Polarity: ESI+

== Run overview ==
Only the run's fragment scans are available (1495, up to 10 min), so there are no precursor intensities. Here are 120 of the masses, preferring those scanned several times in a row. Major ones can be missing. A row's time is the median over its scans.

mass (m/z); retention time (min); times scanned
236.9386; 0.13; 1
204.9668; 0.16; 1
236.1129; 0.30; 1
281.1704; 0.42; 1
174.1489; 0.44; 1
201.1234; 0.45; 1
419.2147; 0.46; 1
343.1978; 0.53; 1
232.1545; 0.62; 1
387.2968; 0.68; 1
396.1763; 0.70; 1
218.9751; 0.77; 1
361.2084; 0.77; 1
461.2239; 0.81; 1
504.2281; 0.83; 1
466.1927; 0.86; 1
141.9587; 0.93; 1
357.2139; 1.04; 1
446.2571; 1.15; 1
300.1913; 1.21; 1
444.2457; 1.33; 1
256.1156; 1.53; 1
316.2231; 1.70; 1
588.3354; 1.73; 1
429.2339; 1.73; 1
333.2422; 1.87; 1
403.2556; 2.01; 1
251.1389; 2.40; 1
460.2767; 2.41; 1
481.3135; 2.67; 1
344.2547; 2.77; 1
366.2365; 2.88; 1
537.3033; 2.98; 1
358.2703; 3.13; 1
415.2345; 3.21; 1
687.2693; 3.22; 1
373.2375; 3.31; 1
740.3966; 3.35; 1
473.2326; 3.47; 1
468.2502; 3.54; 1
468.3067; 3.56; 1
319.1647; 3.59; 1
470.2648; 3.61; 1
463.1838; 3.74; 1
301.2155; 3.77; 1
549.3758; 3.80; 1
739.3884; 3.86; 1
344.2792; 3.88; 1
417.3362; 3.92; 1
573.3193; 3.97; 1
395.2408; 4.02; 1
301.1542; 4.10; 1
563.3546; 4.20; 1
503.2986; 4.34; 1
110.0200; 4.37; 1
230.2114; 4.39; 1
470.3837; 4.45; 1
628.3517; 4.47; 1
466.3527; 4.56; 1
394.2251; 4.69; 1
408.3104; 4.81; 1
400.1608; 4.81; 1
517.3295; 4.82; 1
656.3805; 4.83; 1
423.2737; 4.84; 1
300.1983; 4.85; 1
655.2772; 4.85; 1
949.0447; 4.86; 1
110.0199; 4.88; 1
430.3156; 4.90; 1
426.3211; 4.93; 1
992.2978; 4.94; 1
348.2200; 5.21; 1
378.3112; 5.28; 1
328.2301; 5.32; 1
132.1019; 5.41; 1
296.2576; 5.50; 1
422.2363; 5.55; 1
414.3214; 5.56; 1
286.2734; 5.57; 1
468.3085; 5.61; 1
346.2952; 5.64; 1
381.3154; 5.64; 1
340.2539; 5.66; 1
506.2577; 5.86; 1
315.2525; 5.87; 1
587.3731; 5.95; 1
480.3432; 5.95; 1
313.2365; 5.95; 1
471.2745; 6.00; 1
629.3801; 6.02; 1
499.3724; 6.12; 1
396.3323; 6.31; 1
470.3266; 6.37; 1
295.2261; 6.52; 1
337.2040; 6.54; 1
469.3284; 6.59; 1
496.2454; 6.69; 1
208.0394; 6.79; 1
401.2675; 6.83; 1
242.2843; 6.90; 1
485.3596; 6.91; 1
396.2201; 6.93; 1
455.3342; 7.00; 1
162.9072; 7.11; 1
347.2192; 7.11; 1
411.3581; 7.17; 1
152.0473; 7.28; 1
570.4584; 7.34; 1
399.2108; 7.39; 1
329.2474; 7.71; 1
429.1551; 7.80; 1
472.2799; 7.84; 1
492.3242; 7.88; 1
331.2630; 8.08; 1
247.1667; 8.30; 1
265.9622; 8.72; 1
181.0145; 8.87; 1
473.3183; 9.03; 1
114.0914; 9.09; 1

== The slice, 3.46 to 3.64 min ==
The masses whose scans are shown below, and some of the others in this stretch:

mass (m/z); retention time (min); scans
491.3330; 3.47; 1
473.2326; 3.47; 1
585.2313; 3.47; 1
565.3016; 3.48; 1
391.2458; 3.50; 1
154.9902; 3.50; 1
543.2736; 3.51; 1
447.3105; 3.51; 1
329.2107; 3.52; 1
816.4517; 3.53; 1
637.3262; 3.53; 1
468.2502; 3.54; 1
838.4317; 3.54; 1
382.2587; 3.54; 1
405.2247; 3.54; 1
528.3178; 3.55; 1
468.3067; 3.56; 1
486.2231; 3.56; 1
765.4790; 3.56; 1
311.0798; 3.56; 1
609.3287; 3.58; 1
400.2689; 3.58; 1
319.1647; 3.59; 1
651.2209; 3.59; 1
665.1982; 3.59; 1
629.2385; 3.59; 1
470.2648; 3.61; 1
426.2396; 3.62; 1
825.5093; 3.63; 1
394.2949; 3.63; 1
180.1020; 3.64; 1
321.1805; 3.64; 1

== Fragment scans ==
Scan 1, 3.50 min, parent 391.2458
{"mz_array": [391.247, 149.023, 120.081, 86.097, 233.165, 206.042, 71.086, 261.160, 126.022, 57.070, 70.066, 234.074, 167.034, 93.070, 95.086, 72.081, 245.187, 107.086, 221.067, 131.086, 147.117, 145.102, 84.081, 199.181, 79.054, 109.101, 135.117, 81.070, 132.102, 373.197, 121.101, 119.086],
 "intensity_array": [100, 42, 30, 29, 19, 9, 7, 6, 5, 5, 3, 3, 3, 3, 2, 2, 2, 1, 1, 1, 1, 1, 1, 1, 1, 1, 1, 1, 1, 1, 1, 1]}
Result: Fragments with one fitting formula: 120.081 C8H10N+, 95.086 C7H11+, 93.070 C7H9+, 86.097 C5H12N+, 72.081 C4H10N+, 71.086 C5H11+, 70.066 C4H8N+, 57.070 C4H9+. Commonly read as 120.081 (phenylalanine immonium), 86.097 (leucine or isoleucine immonium), though other structures fit. No confident formula. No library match.

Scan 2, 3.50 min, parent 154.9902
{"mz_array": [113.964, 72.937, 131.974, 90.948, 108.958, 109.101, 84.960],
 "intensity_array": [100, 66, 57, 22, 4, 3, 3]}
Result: Likely inorganic or metal-containing ion.

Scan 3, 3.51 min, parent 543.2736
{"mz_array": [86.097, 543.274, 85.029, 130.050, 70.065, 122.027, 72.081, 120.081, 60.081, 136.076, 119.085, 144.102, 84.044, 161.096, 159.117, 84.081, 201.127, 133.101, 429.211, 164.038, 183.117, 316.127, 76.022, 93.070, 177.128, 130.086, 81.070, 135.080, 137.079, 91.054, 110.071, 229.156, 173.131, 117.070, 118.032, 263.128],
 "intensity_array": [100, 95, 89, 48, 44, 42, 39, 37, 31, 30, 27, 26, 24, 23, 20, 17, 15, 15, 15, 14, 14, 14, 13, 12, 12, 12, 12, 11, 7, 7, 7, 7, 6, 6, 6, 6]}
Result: Candidate ion formulas, none certain: C26H43N2O8S+ 0.53. Assuming C26H43N2O8S+: fragment formulas: 429.211 C25H33O4S+, 263.128 C15H19O4+, 229.156 C11H21N2O3+, 201.127 C14H17O+, 183.117 C14H15+, 177.128 C12H17O+, 164.038 C5H10NO3S+, 161.096 C11H13O+, 159.117 C12H15+, 144.102 C7H14NO2+, 136.076 C8H10NO+, 135.080 C9H11O+, 133.101 C10H13+, 130.086 C6H12NO2+, 130.050 C5H8NO3+, 122.027 C3H8NO2S+, 120.081 C8H10N+, 119.085 C9H11+, 118.032 C4H8NOS+, 117.070 C9H9+, 93.070 C7H9+, 91.054 C7H7+, 86.097 C5H12N+, 85.029 C4H5O2+, 84.081 C5H10N+, 84.044 C4H6NO+, 81.070 C6H9+, 76.022 C2H6NS+, 72.081 C4H10N+, 70.065 C4H8N+, 60.081 C3H10N+. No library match.

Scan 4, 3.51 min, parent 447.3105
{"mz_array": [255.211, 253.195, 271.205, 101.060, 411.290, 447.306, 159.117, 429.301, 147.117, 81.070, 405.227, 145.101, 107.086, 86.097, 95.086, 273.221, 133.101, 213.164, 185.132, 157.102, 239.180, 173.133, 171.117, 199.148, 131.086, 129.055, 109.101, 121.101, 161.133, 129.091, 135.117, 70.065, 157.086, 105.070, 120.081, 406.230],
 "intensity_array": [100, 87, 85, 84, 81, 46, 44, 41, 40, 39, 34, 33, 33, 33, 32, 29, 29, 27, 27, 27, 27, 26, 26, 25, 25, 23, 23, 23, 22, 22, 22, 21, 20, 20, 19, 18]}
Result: Mass differences fit H2O to 429.301, 2 H2O to 411.290. Fragments with one fitting formula: 173.133 C13H17+, 171.117 C13H15+, 161.133 C12H17+, 159.117 C12H15+, 157.102 C12H13+, 157.086 C8H13O3+, 147.117 C11H15+, 145.101 C11H13+, 135.117 C10H15+, 133.101 C10H13+, 131.086 C10H11+, 129.091 C7H13O2+, 129.055 C6H9O3+, 121.101 C9H13+, 120.081 C8H10N+, 109.101 C8H13+, 107.086 C8H11+, 105.070 C8H9+, 101.060 C5H9O2+, 95.086 C7H11+, 86.097 C5H12N+, 81.070 C6H9+, 70.065 C4H8N+. Commonly read as 120.081 (phenylalanine immonium), 86.097 (leucine or isoleucine immonium), 70.065 (proline immonium), though other structures fit. No confident formula. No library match.

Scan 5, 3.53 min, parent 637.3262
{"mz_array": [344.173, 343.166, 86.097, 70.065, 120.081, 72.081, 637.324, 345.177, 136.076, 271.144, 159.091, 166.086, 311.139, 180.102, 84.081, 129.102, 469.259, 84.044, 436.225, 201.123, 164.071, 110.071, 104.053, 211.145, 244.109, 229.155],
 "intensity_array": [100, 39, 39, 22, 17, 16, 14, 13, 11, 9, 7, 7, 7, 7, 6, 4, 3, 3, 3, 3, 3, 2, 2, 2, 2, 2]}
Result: Fragments with one fitting formula: 159.091 C10H11N2+, 136.076 C8H10NO+, 120.081 C8H10N+, 86.097 C5H12N+, 84.081 C5H10N+, 72.081 C4H10N+, 70.065 C4H8N+. Commonly read as 120.081 (phenylalanine immonium), 86.097 (leucine or isoleucine immonium), 70.065 (proline immonium), though other structures fit. Candidate ion formulas, none certain: C31H49N4O8S+ 0.08. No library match.

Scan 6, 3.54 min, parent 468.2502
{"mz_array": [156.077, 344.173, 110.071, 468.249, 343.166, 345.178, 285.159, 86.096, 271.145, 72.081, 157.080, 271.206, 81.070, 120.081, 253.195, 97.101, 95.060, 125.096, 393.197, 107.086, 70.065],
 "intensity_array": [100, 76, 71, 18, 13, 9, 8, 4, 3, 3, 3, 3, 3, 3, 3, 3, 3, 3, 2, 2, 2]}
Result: Fragments with one fitting formula: 156.077 C6H10N3O2+, 110.071 C5H8N3+. Commonly read as 110.071 (histidine immonium), though other structures fit. No confident formula. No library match.

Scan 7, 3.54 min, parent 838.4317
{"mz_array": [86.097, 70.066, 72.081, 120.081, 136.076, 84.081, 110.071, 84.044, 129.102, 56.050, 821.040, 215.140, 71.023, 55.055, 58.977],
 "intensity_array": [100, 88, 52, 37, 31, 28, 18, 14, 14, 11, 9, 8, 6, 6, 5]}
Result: C40H61N7NaO11+; most likely C40H61N7O11 as [M+Na]+. No structure assigned. Likely class: Carboxylic acids and derivatives. This ion alone may not settle the call.
Annotated peaks: 55.055 = C4H7+; 56.050 = C3H6N+; 70.066 = C4H8N+; 72.081 = C4H10N+; 84.044 = C4H6NO+; 84.081 = C5H10N+; 86.097 = C5H12N+; 110.071 = C5H8N3+; 120.081 = C8H10N+; 129.102 = C6H13N2O+; 136.076 = C8H10NO+; 215.140 = C10H19N2O3+

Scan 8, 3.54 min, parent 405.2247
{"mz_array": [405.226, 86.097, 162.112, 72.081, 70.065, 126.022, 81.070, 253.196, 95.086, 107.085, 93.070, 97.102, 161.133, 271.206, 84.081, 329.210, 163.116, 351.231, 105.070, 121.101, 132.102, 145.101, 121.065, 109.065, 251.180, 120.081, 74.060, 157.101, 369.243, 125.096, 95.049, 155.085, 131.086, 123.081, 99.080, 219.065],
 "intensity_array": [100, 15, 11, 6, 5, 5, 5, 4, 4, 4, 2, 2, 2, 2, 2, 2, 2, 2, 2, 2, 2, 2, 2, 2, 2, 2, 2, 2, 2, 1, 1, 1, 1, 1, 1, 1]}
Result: Fragments with one fitting formula: 162.112 C7H16NO3+, 161.133 C12H17+, 157.101 C12H13+, 155.085 C12H11+, 145.101 C11H13+, 132.102 C6H14NO2+, 131.086 C10H11+, 125.096 C8H13O+, 123.081 C8H11O+, 121.101 C9H13+, 121.065 C8H9O+, 120.081 C8H10N+, 109.065 C7H9O+, 107.085 C8H11+, 105.070 C8H9+, 99.080 C6H11O+, 97.102 C7H13+, 95.086 C7H11+, 95.049 C6H7O+, 93.070 C7H9+, 86.097 C5H12N+, 84.081 C5H10N+, 81.070 C6H9+, 74.060 C3H8NO+, 72.081 C4H10N+, 70.065 C4H8N+. Commonly read as 86.097 (leucine or isoleucine immonium), 70.065 (proline immonium), though other structures fit. No confident formula. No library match.

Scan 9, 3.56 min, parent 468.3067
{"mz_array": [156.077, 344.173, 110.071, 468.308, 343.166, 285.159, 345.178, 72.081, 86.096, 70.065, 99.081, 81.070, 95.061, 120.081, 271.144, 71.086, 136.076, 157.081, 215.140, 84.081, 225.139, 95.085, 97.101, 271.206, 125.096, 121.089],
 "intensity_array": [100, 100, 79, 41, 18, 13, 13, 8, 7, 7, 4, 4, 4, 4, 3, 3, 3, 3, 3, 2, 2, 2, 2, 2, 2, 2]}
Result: C24H42N3O6+; most likely C24H41N3O6 as [M+H]+. No structure assigned. Likely class: Carboxylic acids and derivatives. A better scan would help confirm this.
Annotated peaks: 70.065 = C4H8N+; 72.081 = C4H10N+; 86.096 = C5H12N+; 99.081 = C6H11O+; 110.071 = C5H8N3+; 156.077 = C6H10N3O2+; 468.308 = precursor

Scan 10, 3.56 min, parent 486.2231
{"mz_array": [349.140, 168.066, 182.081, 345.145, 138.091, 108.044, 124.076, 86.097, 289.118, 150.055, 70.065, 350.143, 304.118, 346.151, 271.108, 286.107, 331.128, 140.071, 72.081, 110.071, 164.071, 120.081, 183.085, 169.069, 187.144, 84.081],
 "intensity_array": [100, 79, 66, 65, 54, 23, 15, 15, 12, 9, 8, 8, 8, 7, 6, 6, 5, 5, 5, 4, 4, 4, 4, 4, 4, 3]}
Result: Fragments with one fitting formula: 168.066 C8H10NO3+, 138.091 C8H12NO+, 124.076 C7H10NO+, 108.044 C6H6NO+, 86.097 C5H12N+, 70.065 C4H8N+. Candidate ion formulas, none certain: C25H32N3O7+ 0.46. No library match.

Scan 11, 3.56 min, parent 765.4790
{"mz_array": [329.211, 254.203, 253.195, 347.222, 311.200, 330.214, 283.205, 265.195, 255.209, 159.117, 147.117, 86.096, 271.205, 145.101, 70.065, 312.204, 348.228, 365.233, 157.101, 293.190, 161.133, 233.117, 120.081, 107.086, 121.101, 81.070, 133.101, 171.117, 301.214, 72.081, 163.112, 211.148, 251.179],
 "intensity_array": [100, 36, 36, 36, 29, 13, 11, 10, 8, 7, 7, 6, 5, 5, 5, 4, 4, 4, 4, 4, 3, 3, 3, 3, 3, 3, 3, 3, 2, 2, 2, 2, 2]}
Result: Ion formula probably C42H69O12+. Likely class: Steroids and steroid derivatives.
Annotated peaks: 145.101 = C11H13+; 147.117 = C11H15+; 159.117 = C12H15+; 253.195 = C19H25+; 254.203 = C19H26+•; 265.195 = C20H25+; 271.205 = C19H27O+; 283.205 = C20H27O+; 311.200 = C21H27O2+; 329.211 = C21H29O3+; 347.222 = C21H31O4+

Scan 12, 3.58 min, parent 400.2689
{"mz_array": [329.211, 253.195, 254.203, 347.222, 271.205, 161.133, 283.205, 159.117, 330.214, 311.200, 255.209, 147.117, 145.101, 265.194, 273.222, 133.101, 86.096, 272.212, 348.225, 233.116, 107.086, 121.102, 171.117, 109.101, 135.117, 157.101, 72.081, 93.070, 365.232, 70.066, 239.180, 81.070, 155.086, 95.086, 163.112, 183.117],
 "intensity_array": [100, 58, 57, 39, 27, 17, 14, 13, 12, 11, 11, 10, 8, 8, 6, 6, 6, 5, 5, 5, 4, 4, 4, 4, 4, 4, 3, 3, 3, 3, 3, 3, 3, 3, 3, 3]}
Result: [M+NH4]+ of C21H34O6; a weak lead is CC12CCC(O)CC1CCC1C2C(O)CC2(C)C1CCC2(O)C(O)C(=O)O or something close to it. Likely class: Steroids and steroid derivatives.
Structure candidates for C21H34O6 [M+NH4]+, most likely first: 25% CC12CCC(O)CC1CCC1C2C(O)CC2(C)C1CCC2(O)C(O)C(=O)O; 75% something else
Annotated peaks: 107.086 = C8H11+; 121.102 = C9H13+; 133.101 = C10H13+; 145.101 = C11H13+; 147.117 = C11H15+; 159.117 = C12H15+; 161.133 = C12H17+; 171.117 = C13H15+; 253.195 = C19H25+; 254.203 = C19H26+•; 265.194 = C20H25+; 271.205 = C19H27O+; 273.222 = C19H29O+; 283.205 = C20H27O+; 311.200 = C21H27O2+; 329.211 = C21H29O3+; 347.222 = C21H31O4+ loss of 2 H2O + NH3

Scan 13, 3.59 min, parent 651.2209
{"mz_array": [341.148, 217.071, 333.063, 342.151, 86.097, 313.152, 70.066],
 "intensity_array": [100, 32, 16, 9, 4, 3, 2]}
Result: Ion formula probably C36H36NaO10+. This ion alone may not settle the call.

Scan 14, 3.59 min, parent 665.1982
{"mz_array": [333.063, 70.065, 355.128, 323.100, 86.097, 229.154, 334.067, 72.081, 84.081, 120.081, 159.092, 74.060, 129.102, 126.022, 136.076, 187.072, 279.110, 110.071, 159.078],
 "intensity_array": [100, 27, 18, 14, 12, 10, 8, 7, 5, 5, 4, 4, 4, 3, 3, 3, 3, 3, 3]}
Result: Fragments with one fitting formula: 86.097 C5H12N+, 84.081 C5H10N+, 72.081 C4H10N+, 70.065 C4H8N+. Commonly read as 70.065 (proline immonium), though other structures fit. Candidate ion formulas, none certain: C33H33N2O13+ 0.12. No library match.

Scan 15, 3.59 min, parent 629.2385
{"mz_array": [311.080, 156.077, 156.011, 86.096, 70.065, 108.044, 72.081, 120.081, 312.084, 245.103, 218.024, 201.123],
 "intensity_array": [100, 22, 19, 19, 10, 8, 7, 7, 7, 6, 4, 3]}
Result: Fragments with one fitting formula: 156.077 C6H10N3O2+, 120.081 C8H10N+, 108.044 C6H6NO+, 86.096 C5H12N+, 72.081 C4H10N+, 70.065 C4H8N+. Commonly read as 86.096 (leucine or isoleucine immonium), though other structures fit. No confident formula. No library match.

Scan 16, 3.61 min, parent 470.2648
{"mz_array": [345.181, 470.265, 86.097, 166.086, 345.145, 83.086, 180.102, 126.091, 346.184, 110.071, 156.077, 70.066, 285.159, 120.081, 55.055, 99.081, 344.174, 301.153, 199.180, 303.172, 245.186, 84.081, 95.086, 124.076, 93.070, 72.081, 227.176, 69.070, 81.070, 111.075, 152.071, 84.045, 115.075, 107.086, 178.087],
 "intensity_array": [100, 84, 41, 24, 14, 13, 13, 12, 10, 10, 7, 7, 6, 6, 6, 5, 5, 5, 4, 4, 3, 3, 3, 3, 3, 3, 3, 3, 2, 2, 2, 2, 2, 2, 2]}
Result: Ion formula probably C26H36N3O5+. May be an in-source fragment.
Annotated peaks: 55.055 = C4H7+; 70.066 = C4H8N+; 83.086 = C6H11+; 86.097 = C5H12N+; 99.081 = C6H11O+; 110.071 = C5H8N3+; 120.081 = C8H10N+; 126.091 = C7H12NO+; 156.077 = C6H10N3O2+; 166.086 = C9H12NO2+; 180.102 = C10H14NO2+; 199.180 = C11H23N2O+; 285.159 = C17H21N2O2+; 345.145 = C18H21N2O5+; 345.181 = C19H25N2O4+; 470.265 = precursor

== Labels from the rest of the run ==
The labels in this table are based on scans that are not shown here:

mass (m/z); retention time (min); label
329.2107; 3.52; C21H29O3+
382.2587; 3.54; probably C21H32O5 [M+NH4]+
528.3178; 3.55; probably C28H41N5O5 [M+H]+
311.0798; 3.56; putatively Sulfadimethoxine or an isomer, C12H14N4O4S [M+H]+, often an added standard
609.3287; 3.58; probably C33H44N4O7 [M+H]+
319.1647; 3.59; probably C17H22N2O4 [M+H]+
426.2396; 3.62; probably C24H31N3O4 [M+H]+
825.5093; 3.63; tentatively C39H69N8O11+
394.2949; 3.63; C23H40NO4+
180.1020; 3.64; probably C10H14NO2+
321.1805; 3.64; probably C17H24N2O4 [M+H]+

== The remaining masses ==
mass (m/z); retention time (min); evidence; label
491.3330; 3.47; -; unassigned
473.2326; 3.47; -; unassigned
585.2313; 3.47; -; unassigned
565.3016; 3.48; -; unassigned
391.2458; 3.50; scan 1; unassigned
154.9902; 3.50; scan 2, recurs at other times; probably an inorganic or metal-containing ion (perhaps background, or a peak's tail)
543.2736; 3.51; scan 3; unassigned
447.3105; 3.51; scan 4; unassigned
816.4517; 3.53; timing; probably [M+H]+ of the molecule that gives 838.4317 (C40H61N7O11)
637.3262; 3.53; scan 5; unassigned
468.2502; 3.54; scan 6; unassigned
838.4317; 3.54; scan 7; probably C40H61N7O11 [M+Na]+
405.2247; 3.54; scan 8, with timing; probably [M+Na]+ of the molecule that gives 400.2689 (C21H34O6)
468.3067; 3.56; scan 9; probably C24H41N3O6 [M+H]+
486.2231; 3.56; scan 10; unassigned
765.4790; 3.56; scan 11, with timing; probably [2M+H]+ of the molecule that gives 400.2689 (C21H34O6)
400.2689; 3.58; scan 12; tentatively CC12CCC(O)CC1CCC1C2C(O)CC2(C)C1CCC2(O)C(O)C(=O)O or an isomer, C21H34O6 [M+NH4]+
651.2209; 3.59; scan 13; tentatively C36H36NaO10+
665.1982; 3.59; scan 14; unassigned
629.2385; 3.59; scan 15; unassigned
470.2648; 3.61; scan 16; tentatively C26H36N3O5+

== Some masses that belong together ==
- At 3.54 min, 2 masses probably come from one molecule, C40H61N7O11: 838.4317 [M+Na]+ and 816.4517 [M+H]+.
- At 3.58 min, 3 masses probably come from one molecule, tentatively CC12CCC(O)CC1CCC1C2C(O)CC2(C)C1CCC2(O)C(O)C(=O)O or an isomer (C21H34O6): 400.2689 [M+NH4]+, 405.2247 [M+Na]+ and 765.4790 [2M+H]+.